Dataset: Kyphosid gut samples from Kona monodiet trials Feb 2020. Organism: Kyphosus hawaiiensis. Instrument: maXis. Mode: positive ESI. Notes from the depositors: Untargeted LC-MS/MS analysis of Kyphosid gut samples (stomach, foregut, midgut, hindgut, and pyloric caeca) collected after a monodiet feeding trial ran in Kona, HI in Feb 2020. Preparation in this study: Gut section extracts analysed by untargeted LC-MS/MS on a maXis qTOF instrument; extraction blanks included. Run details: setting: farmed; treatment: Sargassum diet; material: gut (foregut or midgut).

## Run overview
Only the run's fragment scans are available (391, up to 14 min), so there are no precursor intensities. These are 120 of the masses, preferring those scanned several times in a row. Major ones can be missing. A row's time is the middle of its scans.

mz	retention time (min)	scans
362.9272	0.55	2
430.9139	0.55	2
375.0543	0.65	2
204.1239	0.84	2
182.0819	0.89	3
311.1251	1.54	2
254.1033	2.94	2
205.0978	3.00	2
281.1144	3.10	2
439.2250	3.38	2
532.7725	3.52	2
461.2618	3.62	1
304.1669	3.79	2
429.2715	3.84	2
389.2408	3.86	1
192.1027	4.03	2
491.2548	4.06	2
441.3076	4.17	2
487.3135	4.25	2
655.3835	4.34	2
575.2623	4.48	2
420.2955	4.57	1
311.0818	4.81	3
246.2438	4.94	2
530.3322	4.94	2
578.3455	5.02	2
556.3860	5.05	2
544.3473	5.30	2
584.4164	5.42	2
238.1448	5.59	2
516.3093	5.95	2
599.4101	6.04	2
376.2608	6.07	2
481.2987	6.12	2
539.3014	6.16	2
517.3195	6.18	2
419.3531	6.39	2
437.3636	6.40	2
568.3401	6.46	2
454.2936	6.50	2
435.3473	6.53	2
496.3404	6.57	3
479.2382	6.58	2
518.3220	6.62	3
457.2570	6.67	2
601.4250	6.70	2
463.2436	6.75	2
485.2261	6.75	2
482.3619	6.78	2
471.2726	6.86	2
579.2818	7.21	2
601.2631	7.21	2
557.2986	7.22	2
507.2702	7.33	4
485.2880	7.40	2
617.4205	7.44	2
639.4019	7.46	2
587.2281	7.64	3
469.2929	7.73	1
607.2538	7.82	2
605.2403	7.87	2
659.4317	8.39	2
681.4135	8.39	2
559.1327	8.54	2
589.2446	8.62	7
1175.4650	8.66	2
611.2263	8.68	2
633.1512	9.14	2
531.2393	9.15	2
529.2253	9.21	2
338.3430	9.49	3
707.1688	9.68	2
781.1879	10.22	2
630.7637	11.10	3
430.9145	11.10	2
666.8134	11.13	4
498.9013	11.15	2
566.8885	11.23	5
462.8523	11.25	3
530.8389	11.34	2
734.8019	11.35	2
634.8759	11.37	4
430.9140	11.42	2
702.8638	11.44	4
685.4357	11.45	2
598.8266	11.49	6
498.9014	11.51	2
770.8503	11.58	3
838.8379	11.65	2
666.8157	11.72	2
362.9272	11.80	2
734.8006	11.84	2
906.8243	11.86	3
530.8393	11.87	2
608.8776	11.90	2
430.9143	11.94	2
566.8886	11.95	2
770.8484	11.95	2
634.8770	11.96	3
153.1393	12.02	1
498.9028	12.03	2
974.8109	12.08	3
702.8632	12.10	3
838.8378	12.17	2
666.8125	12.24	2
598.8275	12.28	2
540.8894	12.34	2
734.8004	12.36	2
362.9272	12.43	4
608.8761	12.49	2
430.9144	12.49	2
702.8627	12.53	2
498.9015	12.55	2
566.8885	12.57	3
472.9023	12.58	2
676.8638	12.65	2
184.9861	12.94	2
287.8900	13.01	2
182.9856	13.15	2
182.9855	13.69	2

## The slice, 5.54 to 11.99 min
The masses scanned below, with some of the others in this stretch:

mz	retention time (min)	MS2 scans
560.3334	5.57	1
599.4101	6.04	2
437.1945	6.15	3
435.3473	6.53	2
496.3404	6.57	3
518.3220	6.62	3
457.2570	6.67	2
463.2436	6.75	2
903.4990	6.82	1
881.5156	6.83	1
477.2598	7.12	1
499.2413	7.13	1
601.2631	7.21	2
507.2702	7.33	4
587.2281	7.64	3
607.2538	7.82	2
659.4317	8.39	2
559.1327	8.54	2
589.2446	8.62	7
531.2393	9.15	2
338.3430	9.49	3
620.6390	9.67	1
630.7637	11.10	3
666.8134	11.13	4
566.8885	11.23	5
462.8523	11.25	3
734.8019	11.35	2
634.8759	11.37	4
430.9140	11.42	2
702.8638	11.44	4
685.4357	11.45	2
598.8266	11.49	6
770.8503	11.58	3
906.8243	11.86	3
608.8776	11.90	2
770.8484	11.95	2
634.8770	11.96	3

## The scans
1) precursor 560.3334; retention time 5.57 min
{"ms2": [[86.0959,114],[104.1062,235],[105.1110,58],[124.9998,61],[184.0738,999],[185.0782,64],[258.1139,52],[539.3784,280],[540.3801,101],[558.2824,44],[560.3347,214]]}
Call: Ion C28H51NO8P+, likely [M+H]+ of C28H50NO8P; structure open.
Peak formulas, by exact mass: 86.0959: C5H12N+; 104.1062: C5H14NO+; 124.9998: C2H6O4P+; 184.0738: C5H15NO4P+; 258.1139: C15H16NO3+; 560.3347: C28H51NO8P+ precursor

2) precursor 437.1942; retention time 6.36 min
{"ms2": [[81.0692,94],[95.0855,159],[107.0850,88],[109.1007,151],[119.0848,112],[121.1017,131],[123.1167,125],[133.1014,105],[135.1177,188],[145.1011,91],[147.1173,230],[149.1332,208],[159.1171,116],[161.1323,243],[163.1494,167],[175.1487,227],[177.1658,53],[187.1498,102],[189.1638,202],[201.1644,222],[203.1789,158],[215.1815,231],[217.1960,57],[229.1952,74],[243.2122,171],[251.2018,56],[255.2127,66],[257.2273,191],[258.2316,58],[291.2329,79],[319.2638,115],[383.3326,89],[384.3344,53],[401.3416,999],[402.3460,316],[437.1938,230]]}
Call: Best ion formula, uncertain: C24H30NaO6+. Another ion of the same compound would help confirm this.
Peak formulas, by exact mass: 81.0692: C6H9+; 95.0855: C7H11+; 107.0850: C8H11+; 109.1007: C8H13+; 119.0848: C9H11+; 121.1017: C9H13+; 123.1167: C9H15+; 133.1014: C10H13+; 135.1177: C10H15+; 145.1011: C11H13+; 147.1173: C11H15+; 149.1332: C11H17+; 159.1171: C12H15+; 161.1323: C12H17+; 175.1487: C13H19+; 189.1638: C14H21+; 201.1644: C15H21+; 203.1789: C15H23+; 217.1960: C16H25+; 229.1952: C17H25+; 243.2122: C18H27+ (C6H3NaO6 lost); 251.2018: C16H27O2+ (C8H3NaO4 lost); 437.1938: C24H30NaO6+ precursor

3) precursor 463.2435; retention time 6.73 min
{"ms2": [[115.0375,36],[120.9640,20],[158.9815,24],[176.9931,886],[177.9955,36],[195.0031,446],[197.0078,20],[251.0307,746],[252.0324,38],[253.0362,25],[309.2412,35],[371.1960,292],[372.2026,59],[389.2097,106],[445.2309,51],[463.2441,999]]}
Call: Tentatively the lipid LPG O-14:1 (C20H41O8P, [M+Na]+).
Peak formulas, by exact mass: 115.0375: C3H8NaO3+; 176.9931: C3H7NaO5P+; 195.0031: C3H9NaO6P+; 389.2097: C19H34O6P+; 445.2309: C20H39NaO7P+ (H2O lost); 463.2441: C20H41NaO8P+ precursor

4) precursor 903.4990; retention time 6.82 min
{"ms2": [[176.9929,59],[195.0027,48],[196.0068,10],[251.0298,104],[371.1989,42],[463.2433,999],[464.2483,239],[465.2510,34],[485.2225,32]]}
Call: Elutes with scan 3, and together they fit one molecule, C20H41O8P, as [M+Na]+ there and [2M+Na]+ here. Tentatively the lipid LPG O-14:1 (C20H41O8P, [2M+Na]+). Another ion of the same compound would help confirm this.
Peak formulas, by exact mass: 176.9929: C3H7NaO5P+; 195.0027: C3H9NaO6P+

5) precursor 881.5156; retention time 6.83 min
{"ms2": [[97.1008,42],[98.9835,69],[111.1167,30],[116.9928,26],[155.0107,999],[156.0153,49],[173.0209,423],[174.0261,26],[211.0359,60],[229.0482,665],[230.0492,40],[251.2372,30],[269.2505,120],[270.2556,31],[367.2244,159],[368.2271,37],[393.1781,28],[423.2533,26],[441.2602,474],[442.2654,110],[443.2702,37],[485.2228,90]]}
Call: Comes out with scan 3, and together they fit one molecule, C20H41O8P, as [M+Na]+ there and [2M+H]+ here. Tentatively the lipid LPG O-14:1 (C20H41O8P, [2M+H]+). Another ion of the same compound would help confirm this.
Peak formulas, by exact mass: 97.1008: C7H13+; 98.9835: H4O4P+; 155.0107: C3H8O5P+; 173.0209: C3H10O6P+; 211.0359: C6H12O6P+; 485.2228: C20H37O13+

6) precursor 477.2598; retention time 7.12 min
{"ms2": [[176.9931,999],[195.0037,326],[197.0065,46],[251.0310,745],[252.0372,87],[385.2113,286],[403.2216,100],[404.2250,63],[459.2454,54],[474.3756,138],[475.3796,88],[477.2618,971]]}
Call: Tentatively the lipid LPG O-15:1 (C21H43O8P, [M+Na]+).
Peak formulas, by exact mass: 176.9931: C3H7NaO5P+; 195.0037: C3H9NaO6P+; 459.2454: C21H41NaO7P+ (H2O lost); 477.2618: C21H43NaO8P+ precursor

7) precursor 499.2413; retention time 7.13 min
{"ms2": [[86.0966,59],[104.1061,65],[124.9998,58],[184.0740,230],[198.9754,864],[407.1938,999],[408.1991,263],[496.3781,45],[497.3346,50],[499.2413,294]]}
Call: Appears at about the same time as scan 6, and the two masses fit one molecule, C21H43O8P, as [M+Na]+ there and [M+2Na-H]+ here. Without that clue: Fragments with one fitting formula: 104.1061 C5H14NO+, 86.0966 C5H12N+.

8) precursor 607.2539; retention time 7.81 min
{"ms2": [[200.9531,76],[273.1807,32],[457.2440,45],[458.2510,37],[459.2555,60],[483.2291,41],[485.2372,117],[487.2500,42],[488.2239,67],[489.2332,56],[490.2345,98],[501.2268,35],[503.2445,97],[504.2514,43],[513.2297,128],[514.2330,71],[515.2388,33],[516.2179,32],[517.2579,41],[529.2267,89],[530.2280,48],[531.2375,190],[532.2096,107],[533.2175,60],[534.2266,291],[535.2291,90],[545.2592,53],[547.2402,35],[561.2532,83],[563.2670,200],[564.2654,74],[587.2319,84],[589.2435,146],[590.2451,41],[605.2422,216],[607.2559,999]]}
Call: Ion C35H35N4O6+, likely [M+H]+ of C35H34N4O6; structure open.
Peak formulas, by exact mass: 483.2291: C30H31N2O4+ (C5H4N2O2 lost); 488.2239: C33H30NO3+ (C2H5N3O3 lost); 514.2330: C30H32N3O5+ (C5H3NO lost); 516.2179: C34H30NO4+ (CH5N3O2 lost); 517.2579: C33H33N4O2+ (C2H2O4 lost); 529.2267: C33H29N4O3+ (C2H6O3 lost); 530.2280: C30H32N3O6+ (C5H3N lost); 531.2375: C33H31N4O3+ (C2H4O3 lost); 532.2096: C34H30NO5+ (CH5N3O lost); 533.2175: C32H29N4O4+ (C3H6O2 lost); 534.2266: C34H32NO5+ (CH3N3O lost); 561.2532: C34H33N4O4+ (CH2O2 lost); 563.2670: C34H35N4O4+ (CO2 lost); 589.2435: C35H33N4O5+ (H2O lost); 607.2559: C35H35N4O6+ precursor
Ranked candidates for C35H34N4O6 [M+H]+: C=Cc1c(C)c2cc3nc(cc4[nH]c(cc5nc(cc1[nH]2)C(C)=C5CCC(=O)O)c(C)c4C=CC(=O)O)C(CCC(=O)O)=C3C: 0.29; C=CC1=C(C)C2=NC1=CC1=NC(=CC3=NC(=C(CC(=O)OC)C4=NC(=C2)C(C)=C4CCC(=O)O)C(C(=O)O)=C3C)C(CC)=C1C (in silico): 0.05; none of these: 0.66

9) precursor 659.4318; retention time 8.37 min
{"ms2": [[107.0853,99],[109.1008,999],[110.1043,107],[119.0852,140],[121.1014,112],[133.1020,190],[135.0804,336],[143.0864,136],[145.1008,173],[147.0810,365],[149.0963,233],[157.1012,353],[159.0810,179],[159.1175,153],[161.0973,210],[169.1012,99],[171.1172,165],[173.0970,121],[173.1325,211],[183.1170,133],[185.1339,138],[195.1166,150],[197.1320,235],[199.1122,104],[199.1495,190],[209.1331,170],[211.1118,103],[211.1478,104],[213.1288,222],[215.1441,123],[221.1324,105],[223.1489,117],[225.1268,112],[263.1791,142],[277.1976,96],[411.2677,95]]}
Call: [M+H]+ of Fucoxanthin (C42H58O6); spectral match. C(=CC(C)=CC=CC(C)=CC=CC=C(C)C=CC=C(C)C(=O)CC12OC1(C)CC(O)CC2(C)C)=C1C(C)(C)CC(OC(C)=O)CC1(C)O.
Peak formulas, by exact mass: 107.0853: C8H11+; 109.1008: C8H13+; 119.0852: C9H11+; 121.1014: C9H13+; 133.1020: C10H13+; 135.0804: C9H11O+; 143.0864: C11H11+; 145.1008: C11H13+; 147.0810: C10H11O+; 149.0963: C10H13O+; 157.1012: C12H13+; 159.0810: C11H11O+; 159.1175: C12H15+; 169.1012: C13H13+; 171.1172: C13H15+; 173.0970: C12H13O+; 173.1325: C13H17+; 183.1170: C14H15+; 195.1166: C15H15+; 197.1320: C15H17+; 199.1122: C14H15O+; 209.1331: C16H17+; 211.1478: C16H19+; 213.1288: C15H17O+; 215.1441: C15H19O+; 221.1324: C17H17+; 223.1489: C17H19+; 225.1268: C16H17O+; 263.1791: C20H23+

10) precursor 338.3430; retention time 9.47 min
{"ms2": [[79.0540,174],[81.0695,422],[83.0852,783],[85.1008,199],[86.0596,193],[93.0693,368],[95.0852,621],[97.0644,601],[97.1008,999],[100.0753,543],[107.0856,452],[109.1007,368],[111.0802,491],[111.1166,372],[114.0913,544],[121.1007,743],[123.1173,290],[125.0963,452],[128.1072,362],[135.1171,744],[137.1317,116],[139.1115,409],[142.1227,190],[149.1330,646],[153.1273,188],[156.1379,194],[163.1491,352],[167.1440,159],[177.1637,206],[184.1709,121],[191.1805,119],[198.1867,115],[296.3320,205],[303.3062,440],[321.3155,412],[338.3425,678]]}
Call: Composition C22H44NO+; not identified further. Class: Fatty Acyls.
Peak formulas, by exact mass: 79.0540: C6H7+; 81.0695: C6H9+; 83.0852: C6H11+; 85.1008: C6H13+; 86.0596: C4H8NO+; 93.0693: C7H9+; 95.0852: C7H11+; 97.0644: C6H9O+; 97.1008: C7H13+; 100.0753: C5H10NO+; 107.0856: C8H11+; 109.1007: C8H13+; 111.0802: C7H11O+; 111.1166: C8H15+; 114.0913: C6H12NO+; 121.1007: C9H13+; 123.1173: C9H15+; 125.0963: C8H13O+; 128.1072: C7H14NO+; 135.1171: C10H15+; 137.1317: C10H17+; 139.1115: C9H15O+ (C13H29N lost); 142.1227: C8H16NO+ (C14H28 lost); 149.1330: C11H17+; 153.1273: C10H17O+ (C12H27N lost); 156.1379: C9H18NO+ (C13H26 lost); 163.1491: C12H19+; 167.1440: C11H19O+ (C11H25N lost); 177.1637: C13H21+; 296.3320: C20H42N+ (C2H2O lost); 303.3062: C22H39+ (H2O + NH3 lost); 321.3155: C22H41O+ (NH3 lost); 338.3425: C22H44NO+ precursor

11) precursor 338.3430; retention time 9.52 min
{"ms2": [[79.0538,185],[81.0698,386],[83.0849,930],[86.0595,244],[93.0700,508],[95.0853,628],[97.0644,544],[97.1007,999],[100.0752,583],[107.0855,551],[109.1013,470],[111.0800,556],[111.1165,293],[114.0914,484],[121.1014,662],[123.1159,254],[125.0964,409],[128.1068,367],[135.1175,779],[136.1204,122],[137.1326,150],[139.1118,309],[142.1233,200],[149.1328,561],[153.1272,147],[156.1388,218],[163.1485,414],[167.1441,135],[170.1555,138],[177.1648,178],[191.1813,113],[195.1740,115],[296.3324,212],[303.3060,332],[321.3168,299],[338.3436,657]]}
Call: Composition C22H44NO+; not identified further.
Peak formulas, by exact mass: 79.0538: C6H7+; 81.0698: C6H9+; 83.0849: C6H11+; 86.0595: C4H8NO+; 93.0700: C7H9+; 95.0853: C7H11+; 97.0644: C6H9O+; 97.1007: C7H13+; 100.0752: C5H10NO+; 107.0855: C8H11+; 109.1013: C8H13+; 111.0800: C7H11O+; 111.1165: C8H15+; 114.0914: C6H12NO+; 121.1014: C9H13+; 123.1159: C9H15+; 125.0964: C8H13O+; 128.1068: C7H14NO+; 135.1175: C10H15+; 137.1326: C10H17+; 139.1118: C9H15O+ (C13H29N lost); 142.1233: C8H16NO+ (C14H28 lost); 149.1328: C11H17+; 153.1272: C10H17O+ (C12H27N lost); 156.1388: C9H18NO+ (C13H26 lost); 163.1485: C12H19+; 167.1441: C11H19O+ (C11H25N lost); 177.1648: C13H21+; 195.1740: C13H23O+ (C9H21N lost); 296.3324: C20H42N+ (C2H2O lost); 303.3060: C22H39+ (H2O + NH3 lost); 321.3168: C22H41O+ (NH3 lost); 338.3436: C22H44NO+ precursor

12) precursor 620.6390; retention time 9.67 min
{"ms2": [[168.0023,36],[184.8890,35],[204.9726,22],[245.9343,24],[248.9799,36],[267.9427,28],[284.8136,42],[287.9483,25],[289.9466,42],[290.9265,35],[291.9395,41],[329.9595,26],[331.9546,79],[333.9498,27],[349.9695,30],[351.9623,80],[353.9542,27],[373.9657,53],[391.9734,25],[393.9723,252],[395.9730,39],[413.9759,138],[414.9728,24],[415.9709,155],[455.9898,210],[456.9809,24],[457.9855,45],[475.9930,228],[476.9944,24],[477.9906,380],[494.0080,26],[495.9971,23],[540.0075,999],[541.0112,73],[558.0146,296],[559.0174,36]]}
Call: Reads as inorganic or metal-containing ion. This scan alone may not settle the call.

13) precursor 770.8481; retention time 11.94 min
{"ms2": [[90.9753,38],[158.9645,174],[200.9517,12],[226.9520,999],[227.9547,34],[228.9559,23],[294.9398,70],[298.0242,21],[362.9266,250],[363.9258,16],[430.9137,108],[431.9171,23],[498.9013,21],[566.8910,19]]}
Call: Reads as salt cluster ion. This scan alone may not settle the call.

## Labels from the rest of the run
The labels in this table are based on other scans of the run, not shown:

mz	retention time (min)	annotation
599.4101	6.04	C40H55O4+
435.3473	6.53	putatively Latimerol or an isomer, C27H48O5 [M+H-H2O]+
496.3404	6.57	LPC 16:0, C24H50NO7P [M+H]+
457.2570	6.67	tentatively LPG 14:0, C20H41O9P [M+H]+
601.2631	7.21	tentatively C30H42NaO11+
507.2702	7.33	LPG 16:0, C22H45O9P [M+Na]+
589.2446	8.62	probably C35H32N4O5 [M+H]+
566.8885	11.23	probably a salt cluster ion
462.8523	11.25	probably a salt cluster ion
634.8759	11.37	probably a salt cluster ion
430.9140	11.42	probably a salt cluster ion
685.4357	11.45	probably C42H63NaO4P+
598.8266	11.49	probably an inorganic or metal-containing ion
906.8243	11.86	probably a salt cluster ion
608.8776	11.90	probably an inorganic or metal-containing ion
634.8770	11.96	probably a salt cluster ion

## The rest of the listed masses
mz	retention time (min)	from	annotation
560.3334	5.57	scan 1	probably C28H50NO8P [M+H]+
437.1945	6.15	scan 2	tentatively C24H30NaO6+
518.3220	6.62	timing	probably [M+Na]+ of the molecule that gives 496.3404 (LPC 16:0)
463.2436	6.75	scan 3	tentatively LPG O-14:1, C20H41O8P [M+Na]+
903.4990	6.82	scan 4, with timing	probably [2M+Na]+ of the molecule that gives 463.2436 (tentatively LPG O-14:1)
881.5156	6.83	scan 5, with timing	probably [2M+H]+ of the molecule that gives 463.2436 (tentatively LPG O-14:1)
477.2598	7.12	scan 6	tentatively LPG O-15:1, C21H43O8P [M+Na]+
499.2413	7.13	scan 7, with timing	probably [M+2Na-H]+ of the molecule that gives 477.2598 (tentatively LPG O-15:1)
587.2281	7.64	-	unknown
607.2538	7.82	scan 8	probably C35H34N4O6 [M+H]+
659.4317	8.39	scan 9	putatively Fucoxanthin, C42H58O6 [M+H]+
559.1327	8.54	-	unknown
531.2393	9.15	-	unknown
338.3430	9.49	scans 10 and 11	C22H44NO+
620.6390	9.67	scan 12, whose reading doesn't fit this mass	unknown
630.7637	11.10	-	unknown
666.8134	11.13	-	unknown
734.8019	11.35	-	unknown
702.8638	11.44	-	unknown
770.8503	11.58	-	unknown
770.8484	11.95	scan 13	probably a salt cluster ion

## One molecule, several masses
- At 6.57 min, 2 masses probably come from one molecule, LPC 16:0 (C24H50NO7P): 496.3404 [M+H]+ and 518.3220 [M+Na]+.
- At 6.75 min, 3 masses probably come from one molecule, tentatively LPG O-14:1 (C20H41O8P): 463.2436 [M+Na]+, 881.5156 [2M+H]+ and 903.4990 [2M+Na]+.
- At 7.12 min, 2 masses probably come from one molecule, tentatively LPG O-15:1 (C21H43O8P): 477.2598 [M+Na]+ and 499.2413 [M+2Na-H]+.